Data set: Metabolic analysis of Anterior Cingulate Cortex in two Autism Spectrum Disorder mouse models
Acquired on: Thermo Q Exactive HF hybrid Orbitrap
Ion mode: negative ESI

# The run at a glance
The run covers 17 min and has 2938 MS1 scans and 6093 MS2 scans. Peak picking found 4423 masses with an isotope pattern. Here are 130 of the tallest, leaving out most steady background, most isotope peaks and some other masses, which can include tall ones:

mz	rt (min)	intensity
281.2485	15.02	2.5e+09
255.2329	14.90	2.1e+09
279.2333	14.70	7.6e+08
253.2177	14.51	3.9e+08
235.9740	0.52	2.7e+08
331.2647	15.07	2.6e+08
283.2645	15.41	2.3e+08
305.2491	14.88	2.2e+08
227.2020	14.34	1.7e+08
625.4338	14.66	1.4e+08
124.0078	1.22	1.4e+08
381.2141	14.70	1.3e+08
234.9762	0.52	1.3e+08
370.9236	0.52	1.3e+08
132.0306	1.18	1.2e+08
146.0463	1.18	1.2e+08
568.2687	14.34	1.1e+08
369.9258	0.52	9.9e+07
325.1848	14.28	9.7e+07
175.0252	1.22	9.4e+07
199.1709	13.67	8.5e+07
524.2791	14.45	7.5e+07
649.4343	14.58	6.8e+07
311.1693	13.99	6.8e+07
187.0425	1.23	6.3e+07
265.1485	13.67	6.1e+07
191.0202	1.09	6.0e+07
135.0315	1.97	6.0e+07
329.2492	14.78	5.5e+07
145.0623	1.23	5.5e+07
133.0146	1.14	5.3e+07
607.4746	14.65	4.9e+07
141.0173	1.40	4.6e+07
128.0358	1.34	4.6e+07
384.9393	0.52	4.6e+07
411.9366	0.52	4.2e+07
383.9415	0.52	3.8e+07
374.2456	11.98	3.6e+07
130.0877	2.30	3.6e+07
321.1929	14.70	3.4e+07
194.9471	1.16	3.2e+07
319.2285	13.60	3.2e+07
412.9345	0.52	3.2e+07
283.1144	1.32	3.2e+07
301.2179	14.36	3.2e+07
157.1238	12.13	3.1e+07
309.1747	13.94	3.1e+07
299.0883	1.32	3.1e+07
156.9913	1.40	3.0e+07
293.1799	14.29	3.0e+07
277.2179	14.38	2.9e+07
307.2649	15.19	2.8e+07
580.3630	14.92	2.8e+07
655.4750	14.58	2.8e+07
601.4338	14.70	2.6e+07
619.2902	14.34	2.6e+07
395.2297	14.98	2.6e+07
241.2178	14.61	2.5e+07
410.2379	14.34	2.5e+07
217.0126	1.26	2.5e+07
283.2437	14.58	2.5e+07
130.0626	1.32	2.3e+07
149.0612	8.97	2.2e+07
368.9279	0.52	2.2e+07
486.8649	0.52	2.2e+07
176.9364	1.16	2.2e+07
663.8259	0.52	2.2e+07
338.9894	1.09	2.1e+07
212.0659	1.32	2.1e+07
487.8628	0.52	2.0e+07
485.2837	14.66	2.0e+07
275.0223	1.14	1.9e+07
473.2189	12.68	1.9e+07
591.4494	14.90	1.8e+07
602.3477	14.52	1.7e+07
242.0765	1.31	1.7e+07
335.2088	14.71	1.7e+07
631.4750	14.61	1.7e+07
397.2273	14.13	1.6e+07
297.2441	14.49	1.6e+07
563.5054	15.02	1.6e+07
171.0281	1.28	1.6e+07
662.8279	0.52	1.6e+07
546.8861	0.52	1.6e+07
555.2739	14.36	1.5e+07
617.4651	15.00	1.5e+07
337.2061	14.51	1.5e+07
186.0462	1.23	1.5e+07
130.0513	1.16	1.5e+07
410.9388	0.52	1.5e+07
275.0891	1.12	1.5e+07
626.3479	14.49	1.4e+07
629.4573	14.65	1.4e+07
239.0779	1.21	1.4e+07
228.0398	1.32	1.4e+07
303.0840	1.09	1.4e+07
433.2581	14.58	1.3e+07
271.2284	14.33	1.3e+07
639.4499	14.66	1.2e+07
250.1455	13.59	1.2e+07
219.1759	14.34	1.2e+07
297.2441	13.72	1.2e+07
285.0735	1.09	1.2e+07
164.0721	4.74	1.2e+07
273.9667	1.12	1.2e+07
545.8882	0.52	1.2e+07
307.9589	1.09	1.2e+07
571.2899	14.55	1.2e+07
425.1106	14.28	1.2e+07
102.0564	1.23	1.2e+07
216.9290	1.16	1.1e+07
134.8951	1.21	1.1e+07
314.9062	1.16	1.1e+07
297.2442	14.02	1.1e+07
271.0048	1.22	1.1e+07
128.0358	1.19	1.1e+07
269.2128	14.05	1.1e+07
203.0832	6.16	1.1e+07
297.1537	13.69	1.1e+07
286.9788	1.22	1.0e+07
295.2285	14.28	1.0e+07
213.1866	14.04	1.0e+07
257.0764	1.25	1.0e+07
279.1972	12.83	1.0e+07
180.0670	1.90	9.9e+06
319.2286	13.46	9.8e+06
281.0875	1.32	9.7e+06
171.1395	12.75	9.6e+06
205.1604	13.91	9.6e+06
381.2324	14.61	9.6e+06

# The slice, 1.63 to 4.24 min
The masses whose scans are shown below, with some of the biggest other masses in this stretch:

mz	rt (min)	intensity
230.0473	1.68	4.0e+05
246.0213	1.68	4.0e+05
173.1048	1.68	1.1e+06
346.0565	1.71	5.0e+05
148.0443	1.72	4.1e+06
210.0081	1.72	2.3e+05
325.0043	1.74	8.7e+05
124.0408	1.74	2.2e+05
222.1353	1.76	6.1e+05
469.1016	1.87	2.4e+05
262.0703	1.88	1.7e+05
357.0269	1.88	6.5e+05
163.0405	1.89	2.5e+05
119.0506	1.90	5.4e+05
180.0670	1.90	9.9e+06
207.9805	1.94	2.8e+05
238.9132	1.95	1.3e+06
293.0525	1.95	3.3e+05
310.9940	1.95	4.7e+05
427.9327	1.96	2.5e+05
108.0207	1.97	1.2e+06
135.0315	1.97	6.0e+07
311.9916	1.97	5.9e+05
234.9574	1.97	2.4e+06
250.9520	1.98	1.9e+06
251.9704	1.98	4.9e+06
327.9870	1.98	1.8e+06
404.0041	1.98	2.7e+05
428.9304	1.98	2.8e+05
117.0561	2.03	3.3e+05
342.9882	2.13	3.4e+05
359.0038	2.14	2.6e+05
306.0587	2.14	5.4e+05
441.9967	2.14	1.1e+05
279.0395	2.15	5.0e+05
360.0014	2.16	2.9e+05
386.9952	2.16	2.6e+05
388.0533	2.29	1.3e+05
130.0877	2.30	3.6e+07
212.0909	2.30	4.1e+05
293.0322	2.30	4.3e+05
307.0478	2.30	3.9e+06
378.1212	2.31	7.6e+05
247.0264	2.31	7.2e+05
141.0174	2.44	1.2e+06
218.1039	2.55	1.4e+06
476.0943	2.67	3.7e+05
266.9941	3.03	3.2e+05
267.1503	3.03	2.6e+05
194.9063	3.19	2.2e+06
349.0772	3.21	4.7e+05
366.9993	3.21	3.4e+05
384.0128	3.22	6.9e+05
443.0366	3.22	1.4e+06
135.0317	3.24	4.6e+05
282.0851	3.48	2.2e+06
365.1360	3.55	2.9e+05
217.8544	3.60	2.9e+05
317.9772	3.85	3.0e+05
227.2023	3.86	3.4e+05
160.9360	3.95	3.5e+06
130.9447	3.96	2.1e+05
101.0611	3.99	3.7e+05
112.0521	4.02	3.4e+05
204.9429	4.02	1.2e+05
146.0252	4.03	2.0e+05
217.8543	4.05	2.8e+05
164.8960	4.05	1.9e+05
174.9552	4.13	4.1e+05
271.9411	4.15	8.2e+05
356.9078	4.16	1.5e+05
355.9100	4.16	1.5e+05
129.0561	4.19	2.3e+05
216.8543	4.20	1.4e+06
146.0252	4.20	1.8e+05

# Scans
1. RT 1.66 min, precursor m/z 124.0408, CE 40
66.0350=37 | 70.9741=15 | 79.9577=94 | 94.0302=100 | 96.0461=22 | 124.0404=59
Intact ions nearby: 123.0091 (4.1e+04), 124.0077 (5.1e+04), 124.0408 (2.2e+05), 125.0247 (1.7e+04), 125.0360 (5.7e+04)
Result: Likely formula C6H7NO2 ([M-H]-, ion C6H6NO2-).
Candidates for C6H7NO2 [M-H]-, with the chance of each: 0.26 5-(hydroxymethyl)-1H-pyrrole-2-carbaldehyde, O=Cc1ccc(CO)[nH]1 | 0.21 4-(hydroxymethyl)-1H-pyrrole-2-carbaldehyde, O=Cc1cc(CO)c[nH]1 | 0.05 3-(hydroxymethyl)-1H-pyrrole-2-carbaldehyde, O=Cc1[nH]ccc1CO | 0.48 other
Peaks: 66.0350 C4H4N- loss of C2H2O2 | 94.0302 C5H4NO- loss of CH2O | 96.0461 C5H6NO- loss of CO | 124.0404 C6H6NO2- (precursor)

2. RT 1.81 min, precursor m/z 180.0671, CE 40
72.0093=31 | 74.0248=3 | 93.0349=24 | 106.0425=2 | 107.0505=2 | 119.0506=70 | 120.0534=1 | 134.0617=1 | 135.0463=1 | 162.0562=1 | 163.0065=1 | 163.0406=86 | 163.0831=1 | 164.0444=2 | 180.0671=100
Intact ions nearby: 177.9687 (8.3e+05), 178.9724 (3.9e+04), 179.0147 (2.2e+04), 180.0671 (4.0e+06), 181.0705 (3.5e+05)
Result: Tyrosine, C9H11NO3, [M-H]-, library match (level 2). SMILES NC(Cc1ccc(O)cc1)C(=O)O Stereochemistry is not determined.
Peaks: 72.0093 C2H2NO2- | 74.0248 C2H4NO2- glycinate | 93.0349 C6H5O- loss of C3H5NO2 | 107.0505 C7H7O- loss of C2H3NO2 | 119.0506 C8H7O- loss of CH3NO2 | 134.0617 C8H8NO- loss of CH2O2 | 162.0562 C9H8NO2- loss of H2O | 163.0406 C9H7O3- loss of NH3 | 180.0671 C9H10NO3- (precursor)

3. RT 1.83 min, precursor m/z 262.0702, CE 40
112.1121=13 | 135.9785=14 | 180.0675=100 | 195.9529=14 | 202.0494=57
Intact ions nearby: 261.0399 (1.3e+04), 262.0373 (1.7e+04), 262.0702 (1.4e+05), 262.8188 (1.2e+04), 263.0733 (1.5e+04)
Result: Appears at about the same time as scan 2, and together they fit one molecule, C9H11NO3, as [M-H]- there and [M-H+CH3COONa]- here. Without that clue: Mass differences fit C2H4O2 to 202.0494. Tentative formulas, best first: C11H11F3NO3-, score 0.12. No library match.

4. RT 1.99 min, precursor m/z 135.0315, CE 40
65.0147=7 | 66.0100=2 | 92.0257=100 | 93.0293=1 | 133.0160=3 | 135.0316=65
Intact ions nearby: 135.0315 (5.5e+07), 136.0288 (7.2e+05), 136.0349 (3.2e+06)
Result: Ion formula C5H3N4O-; adduct and structure open.
Peaks: 65.0147 C3HN2- loss of C2H2N2O | 92.0257 C4H2N3- loss of HNCO | 135.0316 C5H3N4O- (precursor)

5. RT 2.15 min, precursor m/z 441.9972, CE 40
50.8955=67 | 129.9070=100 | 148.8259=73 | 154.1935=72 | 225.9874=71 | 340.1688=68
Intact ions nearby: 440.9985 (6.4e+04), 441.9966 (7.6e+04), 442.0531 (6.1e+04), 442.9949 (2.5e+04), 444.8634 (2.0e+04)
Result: Likely inorganic or metal-containing ion.

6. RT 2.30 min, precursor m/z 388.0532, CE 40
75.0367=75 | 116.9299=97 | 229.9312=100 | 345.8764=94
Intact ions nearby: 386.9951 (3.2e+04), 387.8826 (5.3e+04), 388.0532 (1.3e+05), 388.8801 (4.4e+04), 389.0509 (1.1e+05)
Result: Likely inorganic or metal-containing ion.

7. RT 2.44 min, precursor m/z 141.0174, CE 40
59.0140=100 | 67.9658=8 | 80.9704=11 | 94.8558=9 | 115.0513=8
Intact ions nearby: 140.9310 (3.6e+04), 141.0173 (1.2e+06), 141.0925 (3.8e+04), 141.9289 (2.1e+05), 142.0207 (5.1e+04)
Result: No confident formula. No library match.

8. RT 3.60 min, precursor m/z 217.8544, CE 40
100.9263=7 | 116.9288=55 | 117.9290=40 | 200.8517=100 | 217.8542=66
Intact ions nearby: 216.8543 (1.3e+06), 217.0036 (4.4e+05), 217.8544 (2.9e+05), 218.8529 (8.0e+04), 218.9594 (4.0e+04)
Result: Likely inorganic or metal-containing ion.

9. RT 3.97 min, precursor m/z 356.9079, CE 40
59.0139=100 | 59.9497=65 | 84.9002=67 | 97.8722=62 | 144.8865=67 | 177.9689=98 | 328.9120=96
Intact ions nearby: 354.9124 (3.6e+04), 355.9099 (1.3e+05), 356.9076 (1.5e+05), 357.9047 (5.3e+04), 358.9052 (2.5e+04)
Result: Likely inorganic or metal-containing ion.

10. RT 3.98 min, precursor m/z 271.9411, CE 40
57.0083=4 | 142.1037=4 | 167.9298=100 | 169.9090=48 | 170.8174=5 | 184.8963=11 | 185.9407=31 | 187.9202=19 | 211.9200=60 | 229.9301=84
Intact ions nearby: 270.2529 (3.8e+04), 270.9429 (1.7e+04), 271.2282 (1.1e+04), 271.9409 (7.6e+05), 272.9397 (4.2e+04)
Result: Likely inorganic or metal-containing ion.

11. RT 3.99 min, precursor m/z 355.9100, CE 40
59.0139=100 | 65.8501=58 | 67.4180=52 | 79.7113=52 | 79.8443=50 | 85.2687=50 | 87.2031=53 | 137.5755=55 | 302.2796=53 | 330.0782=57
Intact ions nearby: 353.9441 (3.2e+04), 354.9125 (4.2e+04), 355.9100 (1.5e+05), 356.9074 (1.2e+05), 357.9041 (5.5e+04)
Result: Likely inorganic or metal-containing ion. A better scan would help confirm this.

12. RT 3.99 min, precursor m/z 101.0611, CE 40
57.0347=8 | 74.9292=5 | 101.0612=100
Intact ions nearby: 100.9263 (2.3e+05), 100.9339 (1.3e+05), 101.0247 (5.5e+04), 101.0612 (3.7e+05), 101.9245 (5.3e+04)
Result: Tentative composition C5H9O2-. A better scan would help confirm this. The spectrum may be mixed.
Candidates for C5H10O2 [M-H]-, with the chance of each: 0.26 2-methylbutanoate, CCC(C)C(=O)O | 0.07 isovalerate, CC(C)CC(=O)O | 0.04 Pivalic acid, CC(C)(C)C(=O)O | 0.63 other
Peaks: 57.0347 C3H5O- loss of C2H4O | 101.0612 C5H9O2- (precursor)

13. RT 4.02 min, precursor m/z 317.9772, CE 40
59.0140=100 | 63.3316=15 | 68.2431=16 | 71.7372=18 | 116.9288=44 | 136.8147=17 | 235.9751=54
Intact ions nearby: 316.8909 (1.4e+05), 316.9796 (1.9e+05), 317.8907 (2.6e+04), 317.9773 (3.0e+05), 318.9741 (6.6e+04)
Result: Reads as salt cluster ion (C6H11NO8PNaK-).

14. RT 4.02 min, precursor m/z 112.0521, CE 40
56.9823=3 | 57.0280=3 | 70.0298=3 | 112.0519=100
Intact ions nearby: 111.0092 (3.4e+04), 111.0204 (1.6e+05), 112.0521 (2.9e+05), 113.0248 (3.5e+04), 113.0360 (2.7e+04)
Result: Likely formula C4H7N3O ([M-H]-, ion C4H6N3O-).

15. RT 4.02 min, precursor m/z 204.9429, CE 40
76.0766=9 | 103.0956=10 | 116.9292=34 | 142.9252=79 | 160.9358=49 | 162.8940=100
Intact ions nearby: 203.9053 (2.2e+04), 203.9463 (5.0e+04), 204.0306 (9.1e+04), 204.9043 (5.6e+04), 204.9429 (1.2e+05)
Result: Likely inorganic or metal-containing ion.

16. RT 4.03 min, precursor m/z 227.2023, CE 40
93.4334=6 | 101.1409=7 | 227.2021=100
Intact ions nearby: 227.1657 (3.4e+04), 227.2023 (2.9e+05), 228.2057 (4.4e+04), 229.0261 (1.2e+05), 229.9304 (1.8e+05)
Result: Tentative composition C14H27O2-. A better scan would help confirm this.

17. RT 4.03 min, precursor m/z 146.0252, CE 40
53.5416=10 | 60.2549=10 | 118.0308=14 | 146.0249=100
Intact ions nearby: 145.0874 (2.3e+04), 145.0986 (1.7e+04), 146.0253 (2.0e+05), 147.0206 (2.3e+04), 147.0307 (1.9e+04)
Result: Ion formula C8H4NO2-; adduct and structure open. A better scan would help confirm this.

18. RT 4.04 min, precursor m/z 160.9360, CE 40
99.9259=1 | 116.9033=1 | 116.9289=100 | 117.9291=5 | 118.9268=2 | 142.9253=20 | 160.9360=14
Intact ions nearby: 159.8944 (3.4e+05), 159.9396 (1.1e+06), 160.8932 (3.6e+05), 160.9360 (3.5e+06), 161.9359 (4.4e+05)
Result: Likely inorganic or metal-containing ion.

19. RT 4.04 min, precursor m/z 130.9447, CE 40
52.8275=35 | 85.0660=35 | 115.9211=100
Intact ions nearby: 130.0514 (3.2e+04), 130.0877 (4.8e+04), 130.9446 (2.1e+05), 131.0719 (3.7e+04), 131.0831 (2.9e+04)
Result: Likely inorganic or metal-containing ion.

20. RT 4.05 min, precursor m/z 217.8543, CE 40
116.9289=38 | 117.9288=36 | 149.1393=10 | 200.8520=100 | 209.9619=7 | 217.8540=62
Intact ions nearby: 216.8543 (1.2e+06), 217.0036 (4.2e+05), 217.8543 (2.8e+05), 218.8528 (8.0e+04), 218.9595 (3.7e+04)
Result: Likely inorganic or metal-containing ion.

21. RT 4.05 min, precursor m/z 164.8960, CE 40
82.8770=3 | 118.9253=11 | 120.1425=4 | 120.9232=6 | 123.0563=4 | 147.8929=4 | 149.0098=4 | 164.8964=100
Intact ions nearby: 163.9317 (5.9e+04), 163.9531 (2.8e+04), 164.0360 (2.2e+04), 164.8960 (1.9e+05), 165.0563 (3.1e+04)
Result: Likely inorganic or metal-containing ion.

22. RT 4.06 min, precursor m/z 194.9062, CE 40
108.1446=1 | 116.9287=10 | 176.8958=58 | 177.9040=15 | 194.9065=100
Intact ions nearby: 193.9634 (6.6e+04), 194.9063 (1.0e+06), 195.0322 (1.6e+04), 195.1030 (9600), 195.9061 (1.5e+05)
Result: Likely inorganic or metal-containing ion.

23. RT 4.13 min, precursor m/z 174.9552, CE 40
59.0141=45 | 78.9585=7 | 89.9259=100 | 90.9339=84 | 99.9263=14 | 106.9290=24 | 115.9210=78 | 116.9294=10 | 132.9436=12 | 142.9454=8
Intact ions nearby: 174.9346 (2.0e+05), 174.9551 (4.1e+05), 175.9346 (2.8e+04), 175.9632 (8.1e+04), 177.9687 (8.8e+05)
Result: Likely inorganic or metal-containing ion.

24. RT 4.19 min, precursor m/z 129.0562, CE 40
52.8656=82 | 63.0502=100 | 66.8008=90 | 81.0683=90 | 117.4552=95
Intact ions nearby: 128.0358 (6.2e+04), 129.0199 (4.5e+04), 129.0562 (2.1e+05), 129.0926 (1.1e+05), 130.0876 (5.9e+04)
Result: Tentative composition C6H9O3-. A better scan would help confirm this. Much of the strong signal is not assigned to this ion.

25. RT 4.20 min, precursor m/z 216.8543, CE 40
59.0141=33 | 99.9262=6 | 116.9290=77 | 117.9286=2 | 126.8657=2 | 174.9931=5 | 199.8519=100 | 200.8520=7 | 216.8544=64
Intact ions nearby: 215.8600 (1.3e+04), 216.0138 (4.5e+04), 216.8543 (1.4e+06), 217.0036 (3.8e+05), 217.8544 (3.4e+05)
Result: Likely inorganic or metal-containing ion.

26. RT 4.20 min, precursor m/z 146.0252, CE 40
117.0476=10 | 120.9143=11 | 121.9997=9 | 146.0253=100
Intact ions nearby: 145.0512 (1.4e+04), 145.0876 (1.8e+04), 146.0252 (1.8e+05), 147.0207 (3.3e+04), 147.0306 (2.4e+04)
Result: Likely formula C8H5NO2 ([M-H]-, ion C8H4NO2-).

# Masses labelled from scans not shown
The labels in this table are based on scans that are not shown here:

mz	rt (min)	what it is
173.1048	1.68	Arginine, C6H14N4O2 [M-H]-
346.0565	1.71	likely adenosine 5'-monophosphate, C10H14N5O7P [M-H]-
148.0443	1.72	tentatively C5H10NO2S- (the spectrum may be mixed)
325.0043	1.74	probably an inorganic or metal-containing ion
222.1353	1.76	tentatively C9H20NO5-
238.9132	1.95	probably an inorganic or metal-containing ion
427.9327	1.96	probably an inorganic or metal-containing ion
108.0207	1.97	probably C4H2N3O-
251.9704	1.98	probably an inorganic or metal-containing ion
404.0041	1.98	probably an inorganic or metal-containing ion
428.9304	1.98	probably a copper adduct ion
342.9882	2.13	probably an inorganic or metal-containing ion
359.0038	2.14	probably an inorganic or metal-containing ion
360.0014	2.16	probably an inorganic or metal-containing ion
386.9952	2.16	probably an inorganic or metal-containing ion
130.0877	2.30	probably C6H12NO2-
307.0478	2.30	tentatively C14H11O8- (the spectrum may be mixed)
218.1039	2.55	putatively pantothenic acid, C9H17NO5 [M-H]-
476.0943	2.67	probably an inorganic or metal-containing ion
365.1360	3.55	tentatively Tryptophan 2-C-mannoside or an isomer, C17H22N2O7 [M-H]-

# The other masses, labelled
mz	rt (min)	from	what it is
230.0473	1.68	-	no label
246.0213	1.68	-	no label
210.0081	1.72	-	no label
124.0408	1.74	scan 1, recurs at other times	probably C6H7NO2 [M-H]- (perhaps background, or a peak's tail)
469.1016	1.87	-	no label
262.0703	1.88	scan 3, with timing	probably [M-H+CH3COONa]- of the molecule that gives 180.0670 (putatively Tyrosine)
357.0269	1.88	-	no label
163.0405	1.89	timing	probably an in-source fragment of the molecule that gives 180.0670 (putatively Tyrosine)
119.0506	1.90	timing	probably an in-source fragment of the molecule that gives 180.0670 (putatively Tyrosine)
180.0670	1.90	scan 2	putatively Tyrosine, C9H11NO3 [M-H]-
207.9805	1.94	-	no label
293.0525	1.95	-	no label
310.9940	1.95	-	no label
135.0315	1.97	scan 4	C5H3N4O-
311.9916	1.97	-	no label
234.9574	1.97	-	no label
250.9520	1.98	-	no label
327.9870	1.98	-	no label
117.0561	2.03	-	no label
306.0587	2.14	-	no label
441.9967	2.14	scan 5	probably an inorganic or metal-containing ion
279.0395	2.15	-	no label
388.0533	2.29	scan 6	probably an inorganic or metal-containing ion
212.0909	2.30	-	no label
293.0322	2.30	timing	probably [M+HCOO]- of the molecule that gives 307.0478 (tentatively C12H8O6)
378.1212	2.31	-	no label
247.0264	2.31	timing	probably [M-H]- of the molecule that gives 307.0478 (tentatively C12H8O6)
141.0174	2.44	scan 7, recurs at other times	no label (perhaps background, or a peak's tail)
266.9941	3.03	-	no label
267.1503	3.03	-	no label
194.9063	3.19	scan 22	probably an inorganic or metal-containing ion
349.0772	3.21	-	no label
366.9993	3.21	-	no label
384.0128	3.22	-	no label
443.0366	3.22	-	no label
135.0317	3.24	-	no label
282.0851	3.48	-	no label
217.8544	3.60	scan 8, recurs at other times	probably an inorganic or metal-containing ion (perhaps background, or a peak's tail)
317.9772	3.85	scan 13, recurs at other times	probably a salt cluster ion (perhaps background, or a peak's tail)
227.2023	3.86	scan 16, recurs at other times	tentatively C14H27O2- (perhaps background, or a peak's tail)
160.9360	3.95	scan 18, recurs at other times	probably an inorganic or metal-containing ion (perhaps background, or a peak's tail)
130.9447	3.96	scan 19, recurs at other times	probably an inorganic or metal-containing ion (perhaps background, or a peak's tail)
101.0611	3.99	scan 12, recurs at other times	tentatively C5H9O2- (the spectrum may be mixed) (perhaps background, or a peak's tail)
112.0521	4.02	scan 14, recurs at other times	probably C4H7N3O [M-H]- (perhaps background, or a peak's tail)
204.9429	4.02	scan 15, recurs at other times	probably an inorganic or metal-containing ion (perhaps background, or a peak's tail)
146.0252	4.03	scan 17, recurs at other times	probably C8H4NO2- (perhaps background, or a peak's tail)
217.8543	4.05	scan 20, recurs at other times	probably an inorganic or metal-containing ion (perhaps background, or a peak's tail)
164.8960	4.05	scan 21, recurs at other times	probably an inorganic or metal-containing ion (perhaps background, or a peak's tail)
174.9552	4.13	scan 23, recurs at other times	probably an inorganic or metal-containing ion (perhaps background, or a peak's tail)
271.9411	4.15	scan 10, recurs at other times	probably an inorganic or metal-containing ion (perhaps background, or a peak's tail)
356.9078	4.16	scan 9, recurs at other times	probably an inorganic or metal-containing ion (perhaps background, or a peak's tail)
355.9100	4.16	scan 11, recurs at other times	probably an inorganic or metal-containing ion (perhaps background, or a peak's tail)
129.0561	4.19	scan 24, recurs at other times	tentatively C6H9O3- (the spectrum may be mixed) (perhaps background, or a peak's tail)
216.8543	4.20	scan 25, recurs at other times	probably an inorganic or metal-containing ion (perhaps background, or a peak's tail)
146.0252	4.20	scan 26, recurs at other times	probably C8H5NO2 [M-H]- (perhaps background, or a peak's tail)

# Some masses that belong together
- At 1.90 min, 4 masses probably come from one molecule, putatively Tyrosine (C9H11NO3): 180.0670 [M-H]-, 262.0703 [M-H+CH3COONa]-, 119.0506 fragment and 163.0405 fragment.
- At 2.30 min, 3 masses probably come from one molecule, C12H8O6: 307.0478 [M+CH3COO]-, 247.0264 [M-H]- and 293.0322 [M+HCOO]-.